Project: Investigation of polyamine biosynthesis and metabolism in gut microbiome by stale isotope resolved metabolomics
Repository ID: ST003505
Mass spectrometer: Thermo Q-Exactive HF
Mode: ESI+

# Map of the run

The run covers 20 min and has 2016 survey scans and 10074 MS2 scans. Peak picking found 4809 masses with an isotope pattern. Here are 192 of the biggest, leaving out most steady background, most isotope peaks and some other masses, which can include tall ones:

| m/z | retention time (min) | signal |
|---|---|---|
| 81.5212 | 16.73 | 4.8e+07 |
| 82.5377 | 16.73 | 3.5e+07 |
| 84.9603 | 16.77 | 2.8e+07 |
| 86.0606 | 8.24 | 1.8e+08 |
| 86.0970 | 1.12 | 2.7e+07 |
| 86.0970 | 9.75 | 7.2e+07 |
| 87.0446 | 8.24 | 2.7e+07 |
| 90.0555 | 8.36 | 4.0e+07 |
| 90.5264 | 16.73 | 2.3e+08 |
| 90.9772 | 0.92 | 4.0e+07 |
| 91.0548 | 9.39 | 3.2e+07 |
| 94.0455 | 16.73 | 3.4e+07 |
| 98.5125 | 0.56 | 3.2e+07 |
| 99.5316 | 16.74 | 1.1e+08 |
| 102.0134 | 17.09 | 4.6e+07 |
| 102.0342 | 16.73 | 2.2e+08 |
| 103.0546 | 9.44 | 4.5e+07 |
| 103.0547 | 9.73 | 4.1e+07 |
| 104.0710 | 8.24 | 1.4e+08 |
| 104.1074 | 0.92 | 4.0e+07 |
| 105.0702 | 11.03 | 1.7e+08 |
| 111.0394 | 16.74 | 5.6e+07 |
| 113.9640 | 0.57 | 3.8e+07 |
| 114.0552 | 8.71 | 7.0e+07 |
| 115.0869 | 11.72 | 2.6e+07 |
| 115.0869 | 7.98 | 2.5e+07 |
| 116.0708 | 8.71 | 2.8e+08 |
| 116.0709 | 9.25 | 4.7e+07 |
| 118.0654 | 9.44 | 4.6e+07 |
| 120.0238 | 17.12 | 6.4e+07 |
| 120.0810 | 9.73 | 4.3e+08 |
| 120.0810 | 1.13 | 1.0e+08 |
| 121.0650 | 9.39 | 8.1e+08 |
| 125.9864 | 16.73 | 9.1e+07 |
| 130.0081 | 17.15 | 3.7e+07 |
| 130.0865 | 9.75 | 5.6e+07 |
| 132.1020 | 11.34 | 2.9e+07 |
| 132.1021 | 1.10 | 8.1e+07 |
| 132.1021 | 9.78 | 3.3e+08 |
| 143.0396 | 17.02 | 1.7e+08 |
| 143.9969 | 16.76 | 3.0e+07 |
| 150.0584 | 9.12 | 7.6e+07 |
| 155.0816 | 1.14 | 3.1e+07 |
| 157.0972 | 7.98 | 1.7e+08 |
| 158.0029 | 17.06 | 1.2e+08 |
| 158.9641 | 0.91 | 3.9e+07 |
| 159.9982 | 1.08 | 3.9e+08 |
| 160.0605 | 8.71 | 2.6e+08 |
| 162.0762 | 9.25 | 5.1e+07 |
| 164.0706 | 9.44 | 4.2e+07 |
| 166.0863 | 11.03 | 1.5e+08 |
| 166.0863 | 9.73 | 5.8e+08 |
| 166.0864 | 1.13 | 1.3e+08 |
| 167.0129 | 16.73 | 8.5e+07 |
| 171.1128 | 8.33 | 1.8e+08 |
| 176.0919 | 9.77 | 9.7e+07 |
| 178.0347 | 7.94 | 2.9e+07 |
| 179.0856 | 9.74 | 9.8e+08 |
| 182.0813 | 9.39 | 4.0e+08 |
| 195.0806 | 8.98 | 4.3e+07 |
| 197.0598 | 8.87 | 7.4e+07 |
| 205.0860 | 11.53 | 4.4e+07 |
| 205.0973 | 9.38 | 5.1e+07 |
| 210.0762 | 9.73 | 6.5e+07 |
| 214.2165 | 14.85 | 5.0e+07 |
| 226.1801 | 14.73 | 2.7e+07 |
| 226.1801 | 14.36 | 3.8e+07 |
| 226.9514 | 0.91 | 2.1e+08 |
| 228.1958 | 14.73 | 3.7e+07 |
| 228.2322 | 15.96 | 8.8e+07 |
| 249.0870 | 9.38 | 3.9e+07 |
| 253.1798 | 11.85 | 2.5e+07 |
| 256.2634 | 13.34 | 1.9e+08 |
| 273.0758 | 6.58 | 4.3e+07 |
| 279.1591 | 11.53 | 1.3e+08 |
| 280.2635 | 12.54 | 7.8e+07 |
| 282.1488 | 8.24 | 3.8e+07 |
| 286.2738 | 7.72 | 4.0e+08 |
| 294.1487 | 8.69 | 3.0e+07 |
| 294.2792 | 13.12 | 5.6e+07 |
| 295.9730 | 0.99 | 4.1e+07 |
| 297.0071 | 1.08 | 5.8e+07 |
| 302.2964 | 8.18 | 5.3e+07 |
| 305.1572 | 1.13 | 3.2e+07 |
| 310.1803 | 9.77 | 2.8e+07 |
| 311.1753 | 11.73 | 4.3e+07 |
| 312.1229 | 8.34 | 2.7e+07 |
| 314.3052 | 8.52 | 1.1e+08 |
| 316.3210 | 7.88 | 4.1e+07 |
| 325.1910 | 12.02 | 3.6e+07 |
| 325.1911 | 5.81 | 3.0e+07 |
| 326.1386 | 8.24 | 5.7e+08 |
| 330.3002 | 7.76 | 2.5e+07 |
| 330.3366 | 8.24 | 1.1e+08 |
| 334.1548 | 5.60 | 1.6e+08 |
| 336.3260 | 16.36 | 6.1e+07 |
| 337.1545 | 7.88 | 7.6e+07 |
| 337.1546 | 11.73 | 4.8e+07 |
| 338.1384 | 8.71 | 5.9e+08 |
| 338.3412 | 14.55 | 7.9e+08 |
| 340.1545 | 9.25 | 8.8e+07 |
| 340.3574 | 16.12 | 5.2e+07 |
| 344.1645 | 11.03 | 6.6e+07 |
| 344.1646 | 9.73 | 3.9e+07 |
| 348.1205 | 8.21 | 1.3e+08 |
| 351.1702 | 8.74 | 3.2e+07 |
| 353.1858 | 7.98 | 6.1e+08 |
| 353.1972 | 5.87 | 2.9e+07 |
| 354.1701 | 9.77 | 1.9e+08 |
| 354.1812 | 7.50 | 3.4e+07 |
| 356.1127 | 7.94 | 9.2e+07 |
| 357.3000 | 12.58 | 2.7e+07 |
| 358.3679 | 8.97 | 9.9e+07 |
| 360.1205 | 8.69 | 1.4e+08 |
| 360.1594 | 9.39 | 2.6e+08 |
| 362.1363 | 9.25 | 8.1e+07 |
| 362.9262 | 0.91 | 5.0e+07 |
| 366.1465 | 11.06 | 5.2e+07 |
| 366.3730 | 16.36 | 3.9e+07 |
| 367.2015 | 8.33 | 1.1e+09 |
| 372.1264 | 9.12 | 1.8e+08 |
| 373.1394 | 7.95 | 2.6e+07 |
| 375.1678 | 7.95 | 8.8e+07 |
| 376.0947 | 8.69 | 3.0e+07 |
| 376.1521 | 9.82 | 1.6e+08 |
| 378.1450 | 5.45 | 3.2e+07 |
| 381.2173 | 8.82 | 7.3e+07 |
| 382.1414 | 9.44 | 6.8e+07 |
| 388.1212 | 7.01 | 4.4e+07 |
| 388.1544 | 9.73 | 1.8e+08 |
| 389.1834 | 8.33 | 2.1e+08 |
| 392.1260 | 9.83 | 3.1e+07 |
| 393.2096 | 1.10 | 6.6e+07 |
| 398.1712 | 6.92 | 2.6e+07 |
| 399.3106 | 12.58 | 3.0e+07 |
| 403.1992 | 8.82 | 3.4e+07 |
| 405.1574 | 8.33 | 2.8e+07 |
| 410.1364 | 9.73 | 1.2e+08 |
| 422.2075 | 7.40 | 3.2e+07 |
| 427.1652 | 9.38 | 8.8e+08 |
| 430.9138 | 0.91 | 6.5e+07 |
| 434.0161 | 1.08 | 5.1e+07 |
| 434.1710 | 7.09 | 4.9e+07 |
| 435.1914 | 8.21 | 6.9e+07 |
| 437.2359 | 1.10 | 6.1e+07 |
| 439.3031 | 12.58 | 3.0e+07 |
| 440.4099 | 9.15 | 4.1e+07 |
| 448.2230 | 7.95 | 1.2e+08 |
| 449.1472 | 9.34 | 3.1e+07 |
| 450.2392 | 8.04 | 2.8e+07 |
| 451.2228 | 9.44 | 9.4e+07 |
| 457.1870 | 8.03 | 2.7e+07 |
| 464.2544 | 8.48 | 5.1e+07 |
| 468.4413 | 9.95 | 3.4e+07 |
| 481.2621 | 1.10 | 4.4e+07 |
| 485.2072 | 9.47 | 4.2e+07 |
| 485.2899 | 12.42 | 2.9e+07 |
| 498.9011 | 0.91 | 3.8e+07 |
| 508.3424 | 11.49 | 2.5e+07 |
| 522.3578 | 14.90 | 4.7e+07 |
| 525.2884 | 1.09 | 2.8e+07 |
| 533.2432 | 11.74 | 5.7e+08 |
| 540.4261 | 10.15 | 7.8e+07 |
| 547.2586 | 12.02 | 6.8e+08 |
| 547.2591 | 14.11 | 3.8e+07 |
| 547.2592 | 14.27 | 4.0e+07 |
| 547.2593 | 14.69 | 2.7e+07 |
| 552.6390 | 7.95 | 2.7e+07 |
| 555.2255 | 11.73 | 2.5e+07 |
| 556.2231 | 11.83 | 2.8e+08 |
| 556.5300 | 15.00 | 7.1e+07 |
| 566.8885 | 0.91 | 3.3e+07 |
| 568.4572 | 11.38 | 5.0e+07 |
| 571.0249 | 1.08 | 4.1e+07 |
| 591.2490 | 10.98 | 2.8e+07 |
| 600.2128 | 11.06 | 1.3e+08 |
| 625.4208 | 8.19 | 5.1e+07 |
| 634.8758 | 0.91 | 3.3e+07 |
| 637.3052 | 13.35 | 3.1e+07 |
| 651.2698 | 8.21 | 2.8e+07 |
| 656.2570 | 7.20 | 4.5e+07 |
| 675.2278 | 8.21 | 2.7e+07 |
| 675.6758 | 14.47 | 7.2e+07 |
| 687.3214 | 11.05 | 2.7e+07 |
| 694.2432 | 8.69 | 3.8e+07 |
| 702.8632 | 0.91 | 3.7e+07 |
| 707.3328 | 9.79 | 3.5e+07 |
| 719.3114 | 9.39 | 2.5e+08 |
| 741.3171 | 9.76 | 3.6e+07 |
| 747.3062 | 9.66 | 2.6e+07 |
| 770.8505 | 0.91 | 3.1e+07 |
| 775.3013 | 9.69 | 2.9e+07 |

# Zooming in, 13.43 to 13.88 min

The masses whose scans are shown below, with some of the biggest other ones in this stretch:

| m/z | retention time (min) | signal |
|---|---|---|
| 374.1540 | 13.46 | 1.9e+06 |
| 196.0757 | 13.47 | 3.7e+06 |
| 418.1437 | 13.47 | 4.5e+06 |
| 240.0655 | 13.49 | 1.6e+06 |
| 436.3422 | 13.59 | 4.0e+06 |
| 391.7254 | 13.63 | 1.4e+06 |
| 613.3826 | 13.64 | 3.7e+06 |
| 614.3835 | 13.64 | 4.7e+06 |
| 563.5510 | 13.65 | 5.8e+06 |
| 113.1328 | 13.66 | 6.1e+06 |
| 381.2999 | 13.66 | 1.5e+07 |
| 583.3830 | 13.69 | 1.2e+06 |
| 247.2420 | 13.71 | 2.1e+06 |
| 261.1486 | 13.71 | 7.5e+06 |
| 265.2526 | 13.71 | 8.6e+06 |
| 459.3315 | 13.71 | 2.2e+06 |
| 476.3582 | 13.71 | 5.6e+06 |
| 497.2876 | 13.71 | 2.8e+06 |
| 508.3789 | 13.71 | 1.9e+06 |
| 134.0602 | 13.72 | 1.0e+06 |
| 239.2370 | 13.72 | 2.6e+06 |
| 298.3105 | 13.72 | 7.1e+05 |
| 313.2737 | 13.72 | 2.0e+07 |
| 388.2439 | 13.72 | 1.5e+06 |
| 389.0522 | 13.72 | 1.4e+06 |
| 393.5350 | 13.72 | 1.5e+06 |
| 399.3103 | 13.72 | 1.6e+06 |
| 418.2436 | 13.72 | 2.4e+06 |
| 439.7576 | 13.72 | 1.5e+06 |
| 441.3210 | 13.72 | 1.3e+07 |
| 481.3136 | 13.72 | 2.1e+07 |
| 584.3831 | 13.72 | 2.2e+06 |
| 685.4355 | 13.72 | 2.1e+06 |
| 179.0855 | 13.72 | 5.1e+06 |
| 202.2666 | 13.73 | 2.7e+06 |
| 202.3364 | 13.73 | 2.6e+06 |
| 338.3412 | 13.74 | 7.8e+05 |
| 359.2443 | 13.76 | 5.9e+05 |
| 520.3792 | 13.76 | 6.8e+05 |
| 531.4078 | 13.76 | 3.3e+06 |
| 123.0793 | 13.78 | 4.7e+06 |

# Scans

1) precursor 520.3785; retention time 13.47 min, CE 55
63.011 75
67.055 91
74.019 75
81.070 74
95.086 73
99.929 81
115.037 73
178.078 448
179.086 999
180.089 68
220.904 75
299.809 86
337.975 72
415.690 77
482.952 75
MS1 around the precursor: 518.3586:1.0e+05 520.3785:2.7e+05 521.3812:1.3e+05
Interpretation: Small ions: 95.086 C7H11+, 81.070 C6H9+, 67.055 C5H7+.

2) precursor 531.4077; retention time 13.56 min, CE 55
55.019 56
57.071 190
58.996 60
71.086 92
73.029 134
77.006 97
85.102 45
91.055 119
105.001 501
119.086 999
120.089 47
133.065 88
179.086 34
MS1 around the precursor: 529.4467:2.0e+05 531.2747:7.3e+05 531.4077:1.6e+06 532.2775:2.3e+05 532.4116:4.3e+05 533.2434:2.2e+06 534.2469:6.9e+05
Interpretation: Tentatively Didodecyl 3,3'-sulphinylbispropionate, CCCCCCCCCCCCOC(=O)CC[S+]([O-])CCC(=O)OCCCCCCCCCCCC or a related isomer (C30H58O5S, [M+H]+). Estimated probability 0.53.
Assigned peaks:
  55.019 = C3H3O+
  57.071 = C4H9+
  58.996 = C2H3S+
  71.086 = C5H11+
  73.029 = C3H5O2+
  77.006 = C2H5OS+
  85.102 = C6H13+
  91.055 = C7H7+
  105.001 = C3H5O2S+
  119.086 = C9H11+
  133.065 = C9H9O+

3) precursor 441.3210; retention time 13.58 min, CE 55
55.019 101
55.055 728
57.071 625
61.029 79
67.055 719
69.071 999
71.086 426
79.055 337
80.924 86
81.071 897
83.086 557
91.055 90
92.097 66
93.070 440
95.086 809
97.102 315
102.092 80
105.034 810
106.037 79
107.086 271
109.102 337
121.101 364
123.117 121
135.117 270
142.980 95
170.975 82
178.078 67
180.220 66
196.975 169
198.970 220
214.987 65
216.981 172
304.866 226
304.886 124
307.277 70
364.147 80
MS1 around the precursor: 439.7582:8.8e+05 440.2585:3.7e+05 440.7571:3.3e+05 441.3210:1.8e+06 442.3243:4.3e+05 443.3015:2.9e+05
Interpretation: Ion C25H45O6+, likely [M+H]+ of C25H44O6; structure open. Estimated probability 0.82.
Assigned peaks:
  55.019 = C3H3O+
  55.055 = C4H7+
  57.071 = C4H9+
  61.029 = C2H5O2+
  67.055 = C5H7+
  69.071 = C5H9+
  71.086 = C5H11+
  79.055 = C6H7+
  81.071 = C6H9+
  83.086 = C6H11+
  91.055 = C7H7+
  93.070 = C7H9+
  95.086 = C7H11+
  97.102 = C7H13+
  105.034 = C7H5O+
  107.086 = C8H11+
  109.102 = C8H13+
  121.101 = C9H13+
  123.117 = C9H15+
  135.117 = C10H15+

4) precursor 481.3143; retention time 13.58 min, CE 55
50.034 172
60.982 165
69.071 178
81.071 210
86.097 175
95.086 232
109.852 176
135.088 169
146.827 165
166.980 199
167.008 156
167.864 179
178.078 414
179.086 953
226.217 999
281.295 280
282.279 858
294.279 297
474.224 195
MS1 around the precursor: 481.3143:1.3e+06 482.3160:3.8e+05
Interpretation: Small ions: 95.086 C7H11+, 86.097 C5H12N+, 81.071 C6H9+.

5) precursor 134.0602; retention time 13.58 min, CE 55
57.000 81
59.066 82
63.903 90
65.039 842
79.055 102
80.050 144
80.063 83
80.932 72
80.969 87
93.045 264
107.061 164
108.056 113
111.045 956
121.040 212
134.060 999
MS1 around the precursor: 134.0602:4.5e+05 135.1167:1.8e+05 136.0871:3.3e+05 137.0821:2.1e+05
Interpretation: Tentative composition C8H8NO+.

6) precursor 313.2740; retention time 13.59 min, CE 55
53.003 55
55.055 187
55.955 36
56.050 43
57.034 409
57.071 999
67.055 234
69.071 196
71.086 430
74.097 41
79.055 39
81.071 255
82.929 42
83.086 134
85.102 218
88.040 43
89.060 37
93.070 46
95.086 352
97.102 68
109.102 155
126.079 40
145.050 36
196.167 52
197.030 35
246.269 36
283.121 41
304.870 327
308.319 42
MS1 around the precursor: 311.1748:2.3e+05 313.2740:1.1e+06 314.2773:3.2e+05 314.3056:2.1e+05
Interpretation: A weak lead: MG 16:0, C19H38O4, [M+H-H2O]+. Estimated probability 0.57.
Assigned peaks:
  53.003 = C3HO+
  55.055 = C4H7+
  57.034 = C3H5O+
  57.071 = C4H9+
  67.055 = C5H7+
  69.071 = C5H9+
  71.086 = C5H11+
  81.071 = C6H9+
  83.086 = C6H11+
  85.102 = C6H13+
  93.070 = C7H9+
  95.086 = C7H11+
  97.102 = C7H13+
  109.102 = C8H13+

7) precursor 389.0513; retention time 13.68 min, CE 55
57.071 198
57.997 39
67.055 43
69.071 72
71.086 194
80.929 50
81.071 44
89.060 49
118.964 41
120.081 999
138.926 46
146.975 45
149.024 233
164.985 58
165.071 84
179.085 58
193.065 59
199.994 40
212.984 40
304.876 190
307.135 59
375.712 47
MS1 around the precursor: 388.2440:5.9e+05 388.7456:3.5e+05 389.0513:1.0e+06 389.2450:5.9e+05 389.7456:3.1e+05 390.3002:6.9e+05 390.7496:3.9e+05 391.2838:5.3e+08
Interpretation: Small ions: 149.024 C8H5O3+, 120.081 C8H10N+, 71.086 C5H11+, 69.071 C5H9+. The spectrum may be mixed.

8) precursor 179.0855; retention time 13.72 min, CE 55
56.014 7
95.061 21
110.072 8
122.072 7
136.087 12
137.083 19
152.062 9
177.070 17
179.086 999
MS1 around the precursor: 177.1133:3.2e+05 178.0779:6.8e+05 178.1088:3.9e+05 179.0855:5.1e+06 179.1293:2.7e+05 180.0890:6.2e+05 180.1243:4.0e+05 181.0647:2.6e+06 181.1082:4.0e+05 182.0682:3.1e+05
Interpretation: Composition C14H11+; not identified further. This scan alone may not settle the call.

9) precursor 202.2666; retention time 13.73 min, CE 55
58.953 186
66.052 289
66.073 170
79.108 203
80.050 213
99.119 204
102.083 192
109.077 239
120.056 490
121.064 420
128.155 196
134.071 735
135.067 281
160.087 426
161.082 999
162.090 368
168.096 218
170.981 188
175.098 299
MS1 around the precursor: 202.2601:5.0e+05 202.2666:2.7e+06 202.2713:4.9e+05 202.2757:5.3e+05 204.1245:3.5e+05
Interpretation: Unassigned.

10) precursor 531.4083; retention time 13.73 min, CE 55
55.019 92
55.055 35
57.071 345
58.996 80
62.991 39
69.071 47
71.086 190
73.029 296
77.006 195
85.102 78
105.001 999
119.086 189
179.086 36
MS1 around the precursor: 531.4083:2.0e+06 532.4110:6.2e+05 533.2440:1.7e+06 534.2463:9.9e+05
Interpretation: [M+H]+ of C30H58O5S; probably CCCCCCCCCCCCOC(=O)CCSCCC(=O)OCCCCCCC(O)CCCCC or a near isomer. Estimated probability 0.84. Likely class: Carboxylic acids and derivatives.
Assigned peaks:
  55.019 = C3H3O+
  57.071 = C4H9+
  58.996 = C2H3S+
  69.071 = C5H9+
  71.086 = C5H11+
  73.029 = C3H5O2+
  77.006 = C2H5OS+
  85.102 = C6H13+
  105.001 = C3H5O2S+
  119.086 = C9H11+

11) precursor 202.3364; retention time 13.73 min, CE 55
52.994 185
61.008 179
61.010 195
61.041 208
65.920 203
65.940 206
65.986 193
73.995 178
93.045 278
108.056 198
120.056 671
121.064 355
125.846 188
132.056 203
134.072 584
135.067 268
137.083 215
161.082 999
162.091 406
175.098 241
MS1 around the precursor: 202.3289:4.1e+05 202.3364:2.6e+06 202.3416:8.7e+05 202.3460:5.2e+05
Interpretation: No confident match or formula.

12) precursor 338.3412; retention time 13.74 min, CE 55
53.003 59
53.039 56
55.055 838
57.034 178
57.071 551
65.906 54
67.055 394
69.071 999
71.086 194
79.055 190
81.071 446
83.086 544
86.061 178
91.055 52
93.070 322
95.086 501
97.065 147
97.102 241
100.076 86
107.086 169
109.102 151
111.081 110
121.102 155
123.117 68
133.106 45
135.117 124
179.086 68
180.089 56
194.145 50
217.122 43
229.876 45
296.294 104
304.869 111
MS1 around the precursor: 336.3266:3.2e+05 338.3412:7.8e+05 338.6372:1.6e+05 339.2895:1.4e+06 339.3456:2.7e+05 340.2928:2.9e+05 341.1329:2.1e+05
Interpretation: A weak lead: FA 22:1 amide, C22H43NO, [M+H]+. Estimated probability 0.54.
Assigned peaks:
  53.003 = C3HO+
  53.039 = C4H5+
  55.055 = C4H7+
  57.034 = C3H5O+
  57.071 = C4H9+
  67.055 = C5H7+
  69.071 = C5H9+
  71.086 = C5H11+
  79.055 = C6H7+
  81.071 = C6H9+
  83.086 = C6H11+
  86.061 = C4H8NO+
  91.055 = C7H7+
  93.070 = C7H9+
  95.086 = C7H11+
  97.065 = C6H9O+
  97.102 = C7H13+
  100.076 = C5H10NO+
  107.086 = C8H11+
  109.102 = C8H13+
  111.081 = C7H11O+
  121.102 = C9H13+
  123.117 = C9H15+
  135.117 = C10H15+

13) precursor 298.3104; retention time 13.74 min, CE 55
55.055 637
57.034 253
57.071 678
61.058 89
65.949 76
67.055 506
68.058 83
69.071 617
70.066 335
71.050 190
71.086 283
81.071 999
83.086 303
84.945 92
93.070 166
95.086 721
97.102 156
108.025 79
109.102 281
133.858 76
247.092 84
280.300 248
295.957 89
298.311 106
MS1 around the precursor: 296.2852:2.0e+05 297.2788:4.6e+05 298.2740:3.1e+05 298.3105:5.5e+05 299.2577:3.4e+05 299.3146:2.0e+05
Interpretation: Ion C19H40NO+, likely [M+H]+ of C19H39NO; structure open. Estimated probability 0.90.
Assigned peaks:
  55.055 = C4H7+
  57.034 = C3H5O+
  57.071 = C4H9+
  67.055 = C5H7+
  69.071 = C5H9+
  70.066 = C4H8N+
  71.050 = C4H7O+
  71.086 = C5H11+
  81.071 = C6H9+
  83.086 = C6H11+
  93.070 = C7H9+
  95.086 = C7H11+
  97.102 = C7H13+
  109.102 = C8H13+
  298.311 = C19H40NO+ (precursor)

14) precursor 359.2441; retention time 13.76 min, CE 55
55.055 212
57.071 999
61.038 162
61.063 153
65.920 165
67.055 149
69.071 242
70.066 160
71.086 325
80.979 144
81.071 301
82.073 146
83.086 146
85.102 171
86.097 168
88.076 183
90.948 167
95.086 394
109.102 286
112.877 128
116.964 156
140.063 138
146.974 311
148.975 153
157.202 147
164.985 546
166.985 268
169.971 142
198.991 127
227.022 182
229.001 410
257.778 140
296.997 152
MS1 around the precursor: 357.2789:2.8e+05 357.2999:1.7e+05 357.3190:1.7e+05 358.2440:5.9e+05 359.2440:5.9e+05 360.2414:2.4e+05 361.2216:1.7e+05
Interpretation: Small ions: 109.102 C8H13+, 95.086 C7H11+, 88.076 C4H10NO+, 86.097 C5H12N+, 85.102 C6H13+, 83.086 C6H11+, 81.071 C6H9+, 71.086 C5H11+, 70.066 C4H8N+, 69.071 C5H9+.

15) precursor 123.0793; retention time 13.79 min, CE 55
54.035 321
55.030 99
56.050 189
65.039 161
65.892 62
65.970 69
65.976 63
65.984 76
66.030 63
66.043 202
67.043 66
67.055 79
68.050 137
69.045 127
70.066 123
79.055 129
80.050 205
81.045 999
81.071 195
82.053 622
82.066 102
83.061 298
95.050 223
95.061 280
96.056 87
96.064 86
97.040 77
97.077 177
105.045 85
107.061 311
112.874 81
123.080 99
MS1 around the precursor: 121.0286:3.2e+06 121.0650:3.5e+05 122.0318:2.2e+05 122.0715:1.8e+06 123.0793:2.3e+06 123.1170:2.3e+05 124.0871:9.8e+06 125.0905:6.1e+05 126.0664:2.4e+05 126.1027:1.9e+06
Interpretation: Small ions: 107.061 C6H7N2+, 96.056 C4H6N3+, 95.061 C5H7N2+, 95.050 C6H7O+, 83.061 C4H7N2+, 82.066 C5H8N+, 81.071 C6H9+, 81.045 C4H5N2+, 80.050 C5H6N+, 79.055 C6H7+, 70.066 C4H8N+, 69.045 C3H5N2+, 68.050 C4H6N+, 65.039 C5H5+.

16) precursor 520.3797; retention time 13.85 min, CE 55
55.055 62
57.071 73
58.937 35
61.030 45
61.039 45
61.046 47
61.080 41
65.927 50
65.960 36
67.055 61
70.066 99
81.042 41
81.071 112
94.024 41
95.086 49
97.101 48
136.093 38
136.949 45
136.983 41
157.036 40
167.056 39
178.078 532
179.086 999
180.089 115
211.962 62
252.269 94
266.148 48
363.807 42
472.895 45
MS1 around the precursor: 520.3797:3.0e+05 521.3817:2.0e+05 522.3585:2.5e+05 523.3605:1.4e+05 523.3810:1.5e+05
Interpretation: Small ions: 81.071 C6H9+, 70.066 C4H8N+, 67.055 C5H7+.

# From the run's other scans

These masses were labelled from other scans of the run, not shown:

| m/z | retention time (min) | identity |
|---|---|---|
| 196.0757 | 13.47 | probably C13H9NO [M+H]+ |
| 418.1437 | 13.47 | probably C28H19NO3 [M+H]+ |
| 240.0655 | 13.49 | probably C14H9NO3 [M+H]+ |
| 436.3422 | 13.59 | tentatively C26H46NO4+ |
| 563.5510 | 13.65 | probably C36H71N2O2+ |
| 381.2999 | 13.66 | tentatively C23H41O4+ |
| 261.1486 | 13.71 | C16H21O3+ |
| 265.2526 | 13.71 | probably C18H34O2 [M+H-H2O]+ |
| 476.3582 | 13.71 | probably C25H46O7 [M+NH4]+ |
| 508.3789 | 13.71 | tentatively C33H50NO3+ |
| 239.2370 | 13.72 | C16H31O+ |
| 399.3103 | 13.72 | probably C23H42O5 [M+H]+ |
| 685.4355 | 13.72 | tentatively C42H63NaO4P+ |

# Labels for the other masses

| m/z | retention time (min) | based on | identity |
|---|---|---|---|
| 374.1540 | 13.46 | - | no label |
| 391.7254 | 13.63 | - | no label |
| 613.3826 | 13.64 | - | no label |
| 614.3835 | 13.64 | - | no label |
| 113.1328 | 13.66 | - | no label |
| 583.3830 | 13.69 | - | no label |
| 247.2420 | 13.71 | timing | probably [M+H-2H2O]+ of the molecule that gives 265.2526 (C18H34O2) |
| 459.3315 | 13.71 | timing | probably [M+H]+ of the molecule that gives 476.3582 (C25H46O7) |
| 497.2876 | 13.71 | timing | probably [M+K]+ of the molecule that gives 476.3582 (C25H46O7) |
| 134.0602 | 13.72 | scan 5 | tentatively C8H8NO+ |
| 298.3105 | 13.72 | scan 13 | probably C19H39NO [M+H]+ |
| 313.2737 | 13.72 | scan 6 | tentatively MG 16:0, C19H38O4 [M+H-H2O]+ |
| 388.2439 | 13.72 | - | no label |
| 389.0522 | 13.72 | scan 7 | no label |
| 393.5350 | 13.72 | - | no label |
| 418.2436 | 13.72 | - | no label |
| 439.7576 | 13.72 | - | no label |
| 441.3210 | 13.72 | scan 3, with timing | probably [M+H-H2O]+ of the molecule that gives 476.3582 (C25H46O7) |
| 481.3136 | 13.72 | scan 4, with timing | probably [M+Na]+ of the molecule that gives 476.3582 (C25H46O7) |
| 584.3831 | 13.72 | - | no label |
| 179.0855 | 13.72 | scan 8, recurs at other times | probably C14H11+ (perhaps background, or a peak's tail) |
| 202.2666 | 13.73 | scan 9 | no label |
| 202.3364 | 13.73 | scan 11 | no label |
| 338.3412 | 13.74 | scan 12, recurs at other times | tentatively FA 22:1 amide, C22H43NO [M+H]+, usually a lab contaminant (perhaps background, or a peak's tail) |
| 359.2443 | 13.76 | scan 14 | no label |
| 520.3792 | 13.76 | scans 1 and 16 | no label |
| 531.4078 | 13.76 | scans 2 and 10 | likely CCCCCCCCCCCCOC(=O)CCSCCC(=O)OCCCCCCC(O)CCCCC or an isomer, C30H58O5S [M+H]+, usually a lab contaminant |
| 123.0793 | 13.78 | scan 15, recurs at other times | no label (perhaps background, or a peak's tail) |

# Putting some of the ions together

- At 13.71 min, 5 masses probably come from one molecule, C25H46O7: 476.3582 [M+NH4]+, 459.3315 [M+H]+, 481.3136 [M+Na]+, 497.2876 [M+K]+ and 441.3210 [M+H-H2O]+.
- At 13.71 min, 2 masses probably come from one molecule, C18H34O2: 265.2526 [M+H-H2O]+ and 247.2420 [M+H-2H2O]+.